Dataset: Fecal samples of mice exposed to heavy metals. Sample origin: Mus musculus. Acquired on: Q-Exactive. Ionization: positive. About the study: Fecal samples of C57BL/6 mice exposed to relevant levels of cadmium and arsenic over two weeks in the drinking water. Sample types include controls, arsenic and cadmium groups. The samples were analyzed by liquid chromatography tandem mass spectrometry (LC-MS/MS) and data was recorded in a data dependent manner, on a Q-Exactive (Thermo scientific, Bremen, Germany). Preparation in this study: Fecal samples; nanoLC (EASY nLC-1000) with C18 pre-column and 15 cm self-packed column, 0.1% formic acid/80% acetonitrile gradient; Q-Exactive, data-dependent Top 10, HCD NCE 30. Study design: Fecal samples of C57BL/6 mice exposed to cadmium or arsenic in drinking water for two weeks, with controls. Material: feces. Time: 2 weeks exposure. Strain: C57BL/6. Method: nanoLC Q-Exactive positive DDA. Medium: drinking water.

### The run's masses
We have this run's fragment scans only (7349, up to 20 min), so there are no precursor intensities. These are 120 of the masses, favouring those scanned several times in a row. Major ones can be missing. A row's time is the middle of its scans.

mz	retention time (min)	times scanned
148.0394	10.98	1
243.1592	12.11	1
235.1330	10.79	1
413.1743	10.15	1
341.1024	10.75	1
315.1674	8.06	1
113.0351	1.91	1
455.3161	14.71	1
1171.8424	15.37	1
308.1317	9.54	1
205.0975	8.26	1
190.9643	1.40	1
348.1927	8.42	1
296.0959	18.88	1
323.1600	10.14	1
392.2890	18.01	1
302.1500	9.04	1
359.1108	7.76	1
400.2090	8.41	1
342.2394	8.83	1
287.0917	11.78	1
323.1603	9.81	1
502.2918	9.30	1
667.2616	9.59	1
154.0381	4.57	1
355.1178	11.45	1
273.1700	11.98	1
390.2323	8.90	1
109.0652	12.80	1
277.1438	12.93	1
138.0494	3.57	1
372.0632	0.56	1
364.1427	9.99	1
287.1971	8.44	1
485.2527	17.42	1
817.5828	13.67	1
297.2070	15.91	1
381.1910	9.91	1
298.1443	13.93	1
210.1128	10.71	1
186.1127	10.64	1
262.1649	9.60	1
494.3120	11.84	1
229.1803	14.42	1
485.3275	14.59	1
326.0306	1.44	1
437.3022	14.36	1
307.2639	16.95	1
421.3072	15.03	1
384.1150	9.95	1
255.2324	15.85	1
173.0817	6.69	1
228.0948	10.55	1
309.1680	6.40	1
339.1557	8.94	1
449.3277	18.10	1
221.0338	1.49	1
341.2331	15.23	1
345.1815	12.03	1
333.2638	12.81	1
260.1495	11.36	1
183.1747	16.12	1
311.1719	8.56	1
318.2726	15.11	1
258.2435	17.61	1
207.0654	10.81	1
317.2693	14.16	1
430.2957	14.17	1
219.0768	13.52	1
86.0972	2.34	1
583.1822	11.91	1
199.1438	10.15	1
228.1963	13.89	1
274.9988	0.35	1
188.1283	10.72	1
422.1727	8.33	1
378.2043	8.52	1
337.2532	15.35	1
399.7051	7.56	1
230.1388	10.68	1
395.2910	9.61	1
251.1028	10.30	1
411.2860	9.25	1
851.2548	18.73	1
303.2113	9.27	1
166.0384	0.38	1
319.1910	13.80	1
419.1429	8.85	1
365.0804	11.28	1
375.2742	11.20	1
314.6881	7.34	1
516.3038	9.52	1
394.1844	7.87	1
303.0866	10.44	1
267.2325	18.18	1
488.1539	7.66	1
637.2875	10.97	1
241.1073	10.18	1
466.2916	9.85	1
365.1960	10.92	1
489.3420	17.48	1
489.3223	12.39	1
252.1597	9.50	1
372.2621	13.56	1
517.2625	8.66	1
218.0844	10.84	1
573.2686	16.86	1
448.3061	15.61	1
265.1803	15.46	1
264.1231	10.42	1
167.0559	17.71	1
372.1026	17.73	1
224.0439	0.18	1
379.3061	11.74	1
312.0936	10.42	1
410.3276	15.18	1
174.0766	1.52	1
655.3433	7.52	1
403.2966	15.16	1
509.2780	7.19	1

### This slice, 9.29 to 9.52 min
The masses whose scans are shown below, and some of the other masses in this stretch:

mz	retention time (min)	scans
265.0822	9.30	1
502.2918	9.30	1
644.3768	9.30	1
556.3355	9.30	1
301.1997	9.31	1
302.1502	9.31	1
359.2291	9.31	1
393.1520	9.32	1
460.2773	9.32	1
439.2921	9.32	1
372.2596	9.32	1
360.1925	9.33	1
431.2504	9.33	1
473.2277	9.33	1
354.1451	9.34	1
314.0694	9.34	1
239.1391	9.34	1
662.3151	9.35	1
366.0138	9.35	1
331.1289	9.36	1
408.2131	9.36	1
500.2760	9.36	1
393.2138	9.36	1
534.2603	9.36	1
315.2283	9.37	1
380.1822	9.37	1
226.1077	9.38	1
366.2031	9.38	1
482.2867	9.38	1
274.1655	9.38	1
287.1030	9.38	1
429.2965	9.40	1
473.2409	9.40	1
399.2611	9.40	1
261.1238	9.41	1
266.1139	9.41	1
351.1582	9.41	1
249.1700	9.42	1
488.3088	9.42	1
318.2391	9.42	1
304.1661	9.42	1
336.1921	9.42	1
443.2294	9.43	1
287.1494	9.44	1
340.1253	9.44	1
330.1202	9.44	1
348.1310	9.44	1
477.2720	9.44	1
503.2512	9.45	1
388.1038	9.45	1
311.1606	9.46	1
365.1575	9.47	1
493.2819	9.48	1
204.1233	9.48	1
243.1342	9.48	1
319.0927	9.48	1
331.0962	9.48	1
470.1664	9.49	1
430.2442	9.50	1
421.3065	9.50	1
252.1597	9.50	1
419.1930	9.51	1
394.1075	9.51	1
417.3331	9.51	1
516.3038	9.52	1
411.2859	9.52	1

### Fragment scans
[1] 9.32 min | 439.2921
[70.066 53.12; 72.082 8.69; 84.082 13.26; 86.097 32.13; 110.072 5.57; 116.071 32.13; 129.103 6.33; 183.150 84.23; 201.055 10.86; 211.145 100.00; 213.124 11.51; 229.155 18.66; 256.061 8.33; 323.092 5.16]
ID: C22H39N4O5+; most likely C22H38N4O5 as [M+H]+. No structure assigned. Confidence 0.94. Likely class: Polypeptides.
Assigned peaks: 70.066 C4H8N+; 72.082 C4H10N+; 84.082 C5H10N+; 86.097 C5H12N+; 110.072 C5H8N3+; 116.071 C5H10NO2+; 129.103 C6H13N2O+; 183.150 C10H19N2O+; 201.055 C12H9O3+; 211.145 C11H19N2O2+; 213.124 C10H17N2O3+; 229.155 C11H21N2O3+
Chance of each structure for C22H38N4O5 [M+H]+: CC(C)CC(N)C(=O)N1CCCC1C(=O)NC(CC(C)C)C(=O)N1CCCC1C(=O)O (in silico) (0.07); CCC(C)C(N)C(=O)N1CCCC1C(=O)NC(CC(C)C)C(=O)N1CCCC1C(=O)O (in silico) (0.04); CCC(C)C(NC(=O)C1CCCN1C(=O)C(N)CC(C)C)C(=O)N1CCCC1C(=O)O (in silico) (0.03); not listed (0.86)

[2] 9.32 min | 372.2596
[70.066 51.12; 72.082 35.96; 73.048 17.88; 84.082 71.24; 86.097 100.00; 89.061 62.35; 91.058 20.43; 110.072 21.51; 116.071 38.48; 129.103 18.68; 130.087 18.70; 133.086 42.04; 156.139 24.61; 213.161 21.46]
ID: Small ions: 116.071 C5H10NO2+, 89.061 C4H9O2+, 86.097 C5H12N+, 84.082 C5H10N+, 72.082 C4H10N+, 70.066 C4H8N+. Often a marker: 89.061 (polyethylene glycol unit), 86.097 (leucine or isoleucine immonium), 84.082 (lysine or pipecolate immonium); isomers are possible. No formula scored well. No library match.

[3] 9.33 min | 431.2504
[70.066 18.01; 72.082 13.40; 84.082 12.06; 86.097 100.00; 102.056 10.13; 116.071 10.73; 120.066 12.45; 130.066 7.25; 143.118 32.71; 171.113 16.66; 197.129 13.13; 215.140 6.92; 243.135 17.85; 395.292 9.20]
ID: C19H35N4O7+; most likely C19H34N4O7 as [M+H]+. No structure assigned. Confidence 0.95. Likely class: Polypeptides.
Assigned peaks: 70.066 C4H8N+; 72.082 C4H10N+; 84.082 C5H10N+; 86.097 C5H12N+; 102.056 C4H8NO2+; 116.071 C5H10NO2+; 120.066 C4H10NO3+; 130.066 C9H8N+; 143.118 C7H15N2O+; 171.113 C8H15N2O2+; 197.129 C10H17N2O2+; 215.140 C10H19N2O3+; 243.135 C11H19N2O4+

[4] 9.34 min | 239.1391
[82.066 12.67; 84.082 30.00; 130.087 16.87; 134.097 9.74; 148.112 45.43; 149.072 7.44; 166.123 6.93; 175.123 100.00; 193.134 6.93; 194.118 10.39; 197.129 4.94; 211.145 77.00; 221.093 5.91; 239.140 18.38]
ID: Ion formula probably C12H19N2O3+. Confidence 0.82. Likely class: Carboxylic acids and derivatives.
Assigned peaks: 82.066 C5H8N+; 84.082 C5H10N+; 130.087 C6H12NO2+; 134.097 C9H12N+; 148.112 C10H14N+; 149.072 C8H9N2O+; 166.123 C10H16NO+; 175.123 C11H15N2+; 193.134 C11H17N2O+; 194.118 C11H16NO2+; 197.129 C10H17N2O2+; 211.145 C11H19N2O2+; 239.140 C12H19N2O3+ (precursor)
Chance of each structure for C12H18N2O3 [M+H]+: 2-amino-6-(2-formyl-5-methylpyrrol-1-yl)hexanoic acid, Cc1ccc(C=O)n1CCCCC(N)C(=O)O (in silico) (0.19); not listed (0.81)

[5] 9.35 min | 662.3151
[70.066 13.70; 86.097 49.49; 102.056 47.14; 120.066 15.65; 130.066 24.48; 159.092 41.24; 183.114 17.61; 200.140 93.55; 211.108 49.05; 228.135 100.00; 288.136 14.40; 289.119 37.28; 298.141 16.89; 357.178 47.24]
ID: C30H44N7O10+; most likely C30H43N7O10 as [M+H]+. No structure assigned. Confidence 0.98. Likely class: Polypeptides.
Assigned peaks: 70.066 C4H8N+; 86.097 C5H12N+; 102.056 C4H8NO2+; 120.066 C4H10NO3+; 130.066 C9H8N+; 159.092 C10H11N2+; 183.114 C9H15N2O2+; 200.140 C9H18N3O2+; 211.108 C10H15N2O3+; 228.135 C10H18N3O3+; 288.136 C15H18N3O3+; 289.119 C15H17N2O4+
Chance of each structure for C30H43N7O10 [M+H]+: CC(C)CC(NC(=O)C(N)CC(N)=O)C(=O)NC(CCC(=O)O)C(=O)NC(Cc1c[nH]c2ccccc12)C(=O)NC(C(=O)O)C(C)O (in silico) (0.15); not listed (0.85)

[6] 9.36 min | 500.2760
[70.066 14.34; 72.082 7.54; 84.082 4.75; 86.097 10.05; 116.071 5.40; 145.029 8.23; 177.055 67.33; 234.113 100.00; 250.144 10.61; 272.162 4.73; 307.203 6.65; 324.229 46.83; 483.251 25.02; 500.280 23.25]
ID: The ion is C27H38N3O6+. Confidence 1.00.
Assigned peaks: 70.066 C4H8N+; 72.082 C4H10N+; 84.082 C5H10N+; 86.097 C5H12N+; 116.071 C5H10NO2+; 145.029 C9H5O2+; 177.055 C10H9O3+; 234.113 C13H16NO3+; 250.144 C14H20NO3+; 272.162 C12H22N3O4+; 307.203 C17H27N2O3+; 324.229 C17H30N3O3+; 483.251 C27H35N2O6+; 500.280 C27H38N3O6+ (precursor)

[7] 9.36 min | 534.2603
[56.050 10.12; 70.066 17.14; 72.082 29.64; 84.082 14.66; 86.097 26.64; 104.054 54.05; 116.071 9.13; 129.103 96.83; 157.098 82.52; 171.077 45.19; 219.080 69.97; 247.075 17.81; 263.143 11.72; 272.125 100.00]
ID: C22H40N5O8S+; most likely C22H39N5O8S as [M+H]+. No structure assigned. Confidence 0.99. Likely class: Carboxylic acids and derivatives.
Assigned peaks: 56.050 C3H6N+; 70.066 C4H8N+; 72.082 C4H10N+; 84.082 C5H10N+; 86.097 C5H12N+; 104.054 C4H10NS+; 116.071 C5H10NO2+; 129.103 C6H13N2O+; 157.098 C7H13N2O2+; 171.077 C7H11N2O3+; 272.125 C11H18N3O5+

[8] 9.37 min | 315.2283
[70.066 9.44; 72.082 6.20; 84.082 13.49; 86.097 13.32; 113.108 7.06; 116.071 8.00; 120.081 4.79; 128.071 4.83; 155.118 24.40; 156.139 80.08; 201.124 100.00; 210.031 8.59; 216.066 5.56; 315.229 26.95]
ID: Ion formula probably C16H31N2O4+. Confidence 0.81.
Assigned peaks: 70.066 C4H8N+; 72.082 C4H10N+; 84.082 C5H10N+; 86.097 C5H12N+; 113.108 C6H13N2+; 116.071 C5H10NO2+; 120.081 C8H10N+; 128.071 C6H10NO2+; 155.118 C8H15N2O+; 156.139 C9H18NO+; 201.124 C9H17N2O3+; 315.229 C16H31N2O4+ (precursor)

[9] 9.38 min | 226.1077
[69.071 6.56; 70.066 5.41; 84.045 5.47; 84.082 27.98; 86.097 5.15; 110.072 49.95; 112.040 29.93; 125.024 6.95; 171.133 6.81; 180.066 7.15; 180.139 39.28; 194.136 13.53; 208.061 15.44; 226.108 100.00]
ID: Ion formula probably C11H16NO4+.

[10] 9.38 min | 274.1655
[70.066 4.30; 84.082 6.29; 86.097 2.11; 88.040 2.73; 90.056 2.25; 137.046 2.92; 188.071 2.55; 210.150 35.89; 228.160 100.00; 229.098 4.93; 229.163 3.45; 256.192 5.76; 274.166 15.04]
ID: C13H24NO5+; most likely C13H23NO5 as [M+H]+. No structure assigned. Confidence 0.95. Likely class: Carboxylic acids and derivatives.
Assigned peaks: 70.066 C4H8N+; 84.082 C5H10N+; 210.150 C12H20NO2+; 228.160 C12H22NO3+; 274.166 C13H24NO5+ (precursor)

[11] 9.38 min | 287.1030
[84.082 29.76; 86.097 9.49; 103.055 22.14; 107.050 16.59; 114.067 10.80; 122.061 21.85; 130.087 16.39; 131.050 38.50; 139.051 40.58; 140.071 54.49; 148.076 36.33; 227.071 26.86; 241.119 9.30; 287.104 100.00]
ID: C15H15N2O4+ fits the precursor's mass; [M+H]+ of C15H14N2O4. Structure not assigned.
Assigned peaks: 84.082 C5H10N+; 103.055 C8H7+; 107.050 C7H7O+; 122.061 C7H8NO+; 131.050 C9H7O+; 139.051 C6H7N2O2+; 140.071 C7H10NO2+; 148.076 C9H10NO+; 227.071 C14H11O3+; 287.104 C15H15N2O4+ (precursor)

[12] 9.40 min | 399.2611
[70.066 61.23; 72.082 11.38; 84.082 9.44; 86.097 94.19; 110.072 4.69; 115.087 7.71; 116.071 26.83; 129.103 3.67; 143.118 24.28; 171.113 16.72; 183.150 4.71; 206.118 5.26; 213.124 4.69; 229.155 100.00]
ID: C19H35N4O5+; most likely C19H34N4O5 as [M+H]+. No structure assigned. Confidence 0.98. Likely class: Polypeptides.
Assigned peaks: 70.066 C4H8N+; 72.082 C4H10N+; 84.082 C5H10N+; 86.097 C5H12N+; 110.072 C5H8N3+; 115.087 C5H11N2O+; 116.071 C5H10NO2+; 143.118 C7H15N2O+; 171.113 C8H15N2O2+; 183.150 C10H19N2O+; 206.118 C12H16NO2+; 213.124 C10H17N2O3+; 229.155 C11H21N2O3+
Chance of each structure for C19H34N4O5 [M+H]+: CCC(C)C(NC(=O)CN)C(=O)NC(C(=O)N1CCCC1C(=O)O)C(C)CC (in silico) (0.07); CCC(C)C(NC(=O)CN)C(=O)NC(CC(C)C)C(=O)N1CCCC1C(=O)O (in silico) (0.06); not listed (0.87)

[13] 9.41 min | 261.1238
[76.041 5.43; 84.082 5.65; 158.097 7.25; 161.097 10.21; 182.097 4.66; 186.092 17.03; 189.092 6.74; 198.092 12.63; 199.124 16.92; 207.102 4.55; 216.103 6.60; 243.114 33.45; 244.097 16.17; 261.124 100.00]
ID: C14H17N2O3+; most likely C14H16N2O3 as [M+H]+. No structure assigned. Confidence 0.79.
Assigned peaks: 84.082 C5H10N+; 158.097 C11H12N+; 161.097 C11H13O+; 182.097 C13H12N+; 186.092 C12H12NO+; 189.092 C12H13O2+; 198.092 C13H12NO+; 199.124 C13H15N2+; 207.102 C12H15O3+; 216.103 C13H14NO2+; 243.114 C14H15N2O2+; 244.097 C14H14NO3+; 261.124 C14H17N2O3+ (precursor)

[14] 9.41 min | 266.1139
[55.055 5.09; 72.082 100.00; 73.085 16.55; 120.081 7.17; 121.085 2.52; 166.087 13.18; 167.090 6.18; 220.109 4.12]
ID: The ion is C12H16N3O4+. Confidence 0.99. Likely class: Carboxylic acids and derivatives.
Assigned peaks: 55.055 C4H7+; 72.082 C4H10N+; 120.081 C8H10N+; 166.087 C9H12NO2+; 220.109 C11H14N3O2+

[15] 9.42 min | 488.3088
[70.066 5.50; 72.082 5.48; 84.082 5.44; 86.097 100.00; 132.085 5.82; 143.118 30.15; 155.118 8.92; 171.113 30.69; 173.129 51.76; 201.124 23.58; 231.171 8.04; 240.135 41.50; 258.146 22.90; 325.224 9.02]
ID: C22H42N5O7+; most likely C22H41N5O7 as [M+H]+. No structure assigned. Confidence 0.98.
Assigned peaks: 70.066 C4H8N+; 72.082 C4H10N+; 84.082 C5H10N+; 86.097 C5H12N+; 143.118 C7H15N2O+; 155.118 C8H15N2O+; 171.113 C8H15N2O2+; 173.129 C8H17N2O2+; 201.124 C9H17N2O3+; 231.171 C11H23N2O3+; 240.135 C11H18N3O3+; 258.146 C11H20N3O4+

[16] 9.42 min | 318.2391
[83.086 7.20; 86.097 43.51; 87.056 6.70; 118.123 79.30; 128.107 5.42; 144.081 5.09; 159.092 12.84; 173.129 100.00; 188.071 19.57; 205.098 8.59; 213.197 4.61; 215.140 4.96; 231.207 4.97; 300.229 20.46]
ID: C15H32N3O4+; most likely C15H31N3O4 as [M+H]+. No structure assigned. Confidence 0.87.
Assigned peaks: 83.086 C6H11+; 86.097 C5H12N+; 87.056 C3H7N2O+; 118.123 C6H16NO+; 128.107 C7H14NO+; 144.081 C10H10N+; 159.092 C10H11N2+; 173.129 C8H17N2O2+; 213.197 C12H25N2O+; 215.140 C10H19N2O3+; 231.207 C12H27N2O2+; 300.229 C15H30N3O3+

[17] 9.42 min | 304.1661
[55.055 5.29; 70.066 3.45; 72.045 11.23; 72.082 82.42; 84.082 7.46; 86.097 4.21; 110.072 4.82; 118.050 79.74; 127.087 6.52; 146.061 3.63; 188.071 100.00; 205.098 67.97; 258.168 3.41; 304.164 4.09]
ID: C16H21N3O3, [M+H]+: Val-trp or an isomer (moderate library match). C(c1c[nH]c2ccccc12)C(NC(=O)C(N)C(C)C)C(=O)O. Class: Organic acids and derivatives / Carboxylic acids and derivatives.
Assigned peaks: 55.055 C4H7+; 70.066 C4H8N+; 72.082 C4H10N+; 84.082 C5H10N+; 86.097 C5H12N+; 110.072 C5H8N3+; 127.087 C6H11N2O+; 146.061 C9H8NO+; 188.071 C11H10NO2+; 205.098 C11H13N2O2+; 304.164 C16H22N3O3+ (precursor)

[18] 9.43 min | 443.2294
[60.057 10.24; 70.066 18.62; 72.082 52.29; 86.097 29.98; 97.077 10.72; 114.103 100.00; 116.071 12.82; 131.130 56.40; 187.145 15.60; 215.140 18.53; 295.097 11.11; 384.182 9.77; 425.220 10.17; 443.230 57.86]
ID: C23H31N4O5+; most likely C23H30N4O5 as [M+H]+. No structure assigned. Confidence 0.96.
Assigned peaks: 70.066 C4H8N+; 72.082 C4H10N+; 86.097 C5H12N+; 97.077 C5H9N2+; 114.103 C5H12N3+; 116.071 C5H10NO2+; 131.130 C5H15N4+; 187.145 C9H19N2O2+; 215.140 C10H19N2O3+; 295.097 C18H15O4+; 384.182 C22H26NO5+; 425.220 C23H29N4O4+; 443.230 C23H31N4O5+ (precursor)

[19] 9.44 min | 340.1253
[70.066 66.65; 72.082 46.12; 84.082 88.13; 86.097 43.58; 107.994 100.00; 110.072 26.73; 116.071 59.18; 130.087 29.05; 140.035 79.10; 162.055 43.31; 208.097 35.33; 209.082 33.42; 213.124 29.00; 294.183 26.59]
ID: Small ions: 140.035 C6H6NO3+, 116.071 C5H10NO2+, 86.097 C5H12N+, 84.082 C5H10N+, 72.082 C4H10N+, 70.066 C4H8N+. Often a marker: 86.097 (leucine or isoleucine immonium), 84.082 (lysine or pipecolate immonium), 70.066 (proline immonium); isomers are possible. Tentative formulas, best first: C13H26NO5S2+ 0.18. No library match.

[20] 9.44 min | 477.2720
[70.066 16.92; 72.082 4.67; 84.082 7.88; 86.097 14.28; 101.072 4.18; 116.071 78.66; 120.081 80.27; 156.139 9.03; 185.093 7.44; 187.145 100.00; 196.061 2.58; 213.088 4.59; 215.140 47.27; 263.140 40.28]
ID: C24H37N4O6+; most likely C24H36N4O6 as [M+H]+. No structure assigned. Confidence 0.98. Likely class: Polypeptides.
Assigned peaks: 70.066 C4H8N+; 72.082 C4H10N+; 84.082 C5H10N+; 86.097 C5H12N+; 101.072 C4H9N2O+; 116.071 C5H10NO2+; 120.081 C8H10N+; 156.139 C9H18NO+; 185.093 C8H13N2O3+; 187.145 C9H19N2O2+; 213.088 C9H13N2O4+; 215.140 C10H19N2O3+; 263.140 C14H19N2O3+
Chance of each structure for C24H36N4O6 [M+H]+: CCC(C)C(NC(=O)C(N)C(C)O)C(=O)NC(Cc1ccccc1)C(=O)N1CCCC1C(=O)O (in silico) (0.19); CC(C)CC(NC(=O)C(N)C(C)O)C(=O)NC(Cc1ccccc1)C(=O)N1CCCC1C(=O)O (in silico) (0.03); not listed (0.78)

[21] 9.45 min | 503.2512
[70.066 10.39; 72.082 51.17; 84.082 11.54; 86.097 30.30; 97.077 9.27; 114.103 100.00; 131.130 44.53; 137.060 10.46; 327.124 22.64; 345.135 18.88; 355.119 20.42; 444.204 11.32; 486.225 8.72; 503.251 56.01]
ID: C25H35N4O7+; most likely C25H34N4O7 as [M+H]+. No structure assigned. Confidence 0.94.
Assigned peaks: 70.066 C4H8N+; 72.082 C4H10N+; 84.082 C5H10N+; 86.097 C5H12N+; 97.077 C5H9N2+; 114.103 C5H12N3+; 131.130 C5H15N4+; 137.060 C8H9O2+; 327.124 C19H19O5+; 345.135 C19H21O6+; 355.119 C20H19O6+; 444.204 C24H30NO7+; 486.225 C25H32N3O7+; 503.251 C25H35N4O7+ (precursor)

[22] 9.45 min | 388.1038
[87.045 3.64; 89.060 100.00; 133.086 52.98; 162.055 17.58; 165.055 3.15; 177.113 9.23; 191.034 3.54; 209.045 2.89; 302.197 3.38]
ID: Ion formula probably C19H18NO8+. Confidence 0.51.
Assigned peaks: 89.060 C4H9O2+; 162.055 C9H8NO2+

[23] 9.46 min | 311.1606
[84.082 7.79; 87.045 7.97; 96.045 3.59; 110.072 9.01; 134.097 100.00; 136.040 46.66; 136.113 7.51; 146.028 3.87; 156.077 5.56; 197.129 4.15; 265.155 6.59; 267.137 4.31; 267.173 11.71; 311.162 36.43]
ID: Ion formula probably C15H23N2O5+. May be an in-source fragment. Confidence 0.78.
Assigned peaks: 84.082 C5H10N+; 87.045 C4H7O2+; 134.097 C9H12N+; 136.040 C7H6NO2+; 136.113 C9H14N+; 197.129 C10H17N2O2+; 265.155 C14H21N2O3+; 267.173 C14H23N2O3+; 311.162 C15H23N2O5+ (precursor)

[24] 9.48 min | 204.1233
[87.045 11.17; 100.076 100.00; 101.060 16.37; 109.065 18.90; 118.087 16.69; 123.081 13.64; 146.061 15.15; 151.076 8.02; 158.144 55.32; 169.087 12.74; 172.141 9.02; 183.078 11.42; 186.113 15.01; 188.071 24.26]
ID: The ion is C9H18NO4+. Confidence 0.97.
Assigned peaks: 87.045 C4H7O2+; 100.076 C5H10NO+; 101.060 C5H9O2+; 109.065 C7H9O+; 118.087 C5H12NO2+; 123.081 C8H11O+; 151.076 C9H11O2+; 169.087 C9H13O3+; 186.113 C9H16NO3+

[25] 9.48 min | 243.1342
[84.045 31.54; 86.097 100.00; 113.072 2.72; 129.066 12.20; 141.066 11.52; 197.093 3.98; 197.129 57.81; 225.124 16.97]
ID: C11H19N2O4+; most likely C11H18N2O4 as [M+H]+. No structure assigned. Confidence 0.84. Likely class: Carboxylic acids and derivatives.
Assigned peaks: 84.045 C4H6NO+; 86.097 C5H12N+; 129.066 C5H9N2O2+; 141.066 C6H9N2O2+; 197.129 C10H17N2O2+; 225.124 C11H17N2O3+
Chance of each structure for C11H18N2O4 [M+H]+: 3-(5-butan-2-yl-3,6-dioxopiperazin-2-yl)propanoic acid, CCC(C)C1NC(=O)C(CCC(=O)O)NC1=O (0.07); PyroglutamylIsoleucine, CCC(C)C(NC(=O)C1CCC(=O)N1)C(=O)O (0.06); Pyroglutamylleucine, CC(C)CC(NC(=O)C1CCC(=O)N1)C(=O)O (0.05); not listed (0.82)

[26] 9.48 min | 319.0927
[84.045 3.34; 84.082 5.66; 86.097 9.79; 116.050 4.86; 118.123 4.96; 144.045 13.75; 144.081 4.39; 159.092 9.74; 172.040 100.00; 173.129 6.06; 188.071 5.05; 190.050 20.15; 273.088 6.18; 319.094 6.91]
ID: C15H15N2O6+; most likely C15H14N2O6 as [M+H]+. No structure assigned. Confidence 0.99. Likely class: Carboxylic acids and derivatives.
Assigned peaks: 84.082 C5H10N+; 116.050 C8H6N+; 144.045 C9H6NO+; 144.081 C10H10N+; 159.092 C10H11N2+; 172.040 C10H6NO2+; 188.071 C11H10NO2+; 190.050 C10H8NO3+; 273.088 C14H13N2O4+; 319.094 C15H15N2O6+ (precursor)
Chance of each structure for C15H14N2O6 [M+H]+: N#CC(=Cc1ccc(O)cc1)C(=O)NC(CCC(=O)O)C(=O)O (in silico) (0.12); O=C(O)CCC(NC(=O)c1cc(=O)[nH]c2ccccc12)C(=O)O (in silico) (0.07); not listed (0.81)

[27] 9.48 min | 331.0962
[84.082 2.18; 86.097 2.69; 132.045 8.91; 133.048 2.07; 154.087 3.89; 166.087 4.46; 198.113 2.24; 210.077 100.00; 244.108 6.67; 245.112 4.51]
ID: Tentative formulas, best first: C13H19N2O6S+ 0.51. If right, neutral C13H18N2O6S, [M+H]+. Under C13H19N2O6S+: fragment formulas: 210.077 C10H12NO4+, 166.087 C9H12NO2+, 132.045 C8H6NO+. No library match.

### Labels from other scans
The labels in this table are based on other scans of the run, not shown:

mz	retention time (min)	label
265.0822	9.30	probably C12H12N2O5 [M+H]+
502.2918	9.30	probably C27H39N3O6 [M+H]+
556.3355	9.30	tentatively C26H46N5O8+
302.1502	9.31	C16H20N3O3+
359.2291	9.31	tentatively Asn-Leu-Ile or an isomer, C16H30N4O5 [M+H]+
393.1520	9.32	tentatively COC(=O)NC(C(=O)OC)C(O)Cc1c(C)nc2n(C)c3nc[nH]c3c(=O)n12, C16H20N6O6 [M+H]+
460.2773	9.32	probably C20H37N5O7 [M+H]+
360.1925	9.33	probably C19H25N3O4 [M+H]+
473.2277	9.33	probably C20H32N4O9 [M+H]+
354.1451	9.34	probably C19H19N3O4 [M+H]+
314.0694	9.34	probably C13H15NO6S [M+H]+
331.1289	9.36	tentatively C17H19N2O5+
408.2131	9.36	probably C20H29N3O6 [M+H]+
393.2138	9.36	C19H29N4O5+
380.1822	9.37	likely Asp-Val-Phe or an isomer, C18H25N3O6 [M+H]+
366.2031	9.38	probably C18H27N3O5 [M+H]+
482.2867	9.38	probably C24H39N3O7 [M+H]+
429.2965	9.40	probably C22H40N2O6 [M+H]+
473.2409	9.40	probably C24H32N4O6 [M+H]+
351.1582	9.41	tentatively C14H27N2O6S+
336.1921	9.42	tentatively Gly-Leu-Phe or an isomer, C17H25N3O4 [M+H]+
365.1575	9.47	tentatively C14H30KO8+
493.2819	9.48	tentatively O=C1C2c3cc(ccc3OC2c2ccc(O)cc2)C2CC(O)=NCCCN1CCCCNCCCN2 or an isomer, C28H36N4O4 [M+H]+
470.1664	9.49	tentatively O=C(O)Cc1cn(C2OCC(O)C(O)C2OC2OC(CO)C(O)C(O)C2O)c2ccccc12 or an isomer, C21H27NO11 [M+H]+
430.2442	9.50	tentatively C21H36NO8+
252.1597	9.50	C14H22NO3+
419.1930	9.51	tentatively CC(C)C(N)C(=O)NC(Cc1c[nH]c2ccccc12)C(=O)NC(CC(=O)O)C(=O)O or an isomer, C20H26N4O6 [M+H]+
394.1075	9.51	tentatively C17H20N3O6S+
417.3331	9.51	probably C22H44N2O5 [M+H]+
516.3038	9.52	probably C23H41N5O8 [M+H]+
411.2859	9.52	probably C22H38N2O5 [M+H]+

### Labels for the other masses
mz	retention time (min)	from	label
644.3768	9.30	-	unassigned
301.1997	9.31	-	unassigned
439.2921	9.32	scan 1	probably C22H38N4O5 [M+H]+
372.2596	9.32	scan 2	unassigned
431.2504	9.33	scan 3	probably C19H34N4O7 [M+H]+
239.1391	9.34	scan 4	tentatively C12H19N2O3+
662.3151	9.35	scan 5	probably C30H43N7O10 [M+H]+
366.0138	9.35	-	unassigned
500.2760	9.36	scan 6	C27H38N3O6+
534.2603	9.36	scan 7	probably C22H39N5O8S [M+H]+
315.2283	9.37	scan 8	tentatively C16H31N2O4+
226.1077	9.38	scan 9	tentatively C11H16NO4+
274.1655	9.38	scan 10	probably C13H23NO5 [M+H]+
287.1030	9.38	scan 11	probably C15H14N2O4 [M+H]+
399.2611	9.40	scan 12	probably C19H34N4O5 [M+H]+
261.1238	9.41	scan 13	probably C14H16N2O3 [M+H]+
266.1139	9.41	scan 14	C12H16N3O4+
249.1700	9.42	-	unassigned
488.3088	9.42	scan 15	probably C22H41N5O7 [M+H]+
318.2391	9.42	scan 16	probably C15H31N3O4 [M+H]+
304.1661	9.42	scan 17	tentatively Val-trp or an isomer, C16H21N3O3 [M+H]+
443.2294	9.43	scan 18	probably C23H30N4O5 [M+H]+
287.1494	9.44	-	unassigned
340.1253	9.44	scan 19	unassigned
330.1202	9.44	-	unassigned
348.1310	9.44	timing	probably [M+2Na-H]+ of the molecule that gives 304.1661 (tentatively Val-trp or an isomer)
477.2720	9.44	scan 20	probably C24H36N4O6 [M+H]+
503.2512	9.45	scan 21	probably C25H34N4O7 [M+H]+
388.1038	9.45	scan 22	tentatively C19H18NO8+
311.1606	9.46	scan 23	tentatively C15H23N2O5+
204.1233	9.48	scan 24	C9H18NO4+
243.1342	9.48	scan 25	probably C11H18N2O4 [M+H]+
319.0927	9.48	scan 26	probably C15H14N2O6 [M+H]+
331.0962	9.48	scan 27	unassigned
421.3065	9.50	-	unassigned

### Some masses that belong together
- At 9.42 min, 2 masses probably come from one molecule, tentatively Val-trp or an isomer (C16H21N3O3): 304.1661 [M+H]+ and 348.1310 [M+2Na-H]+.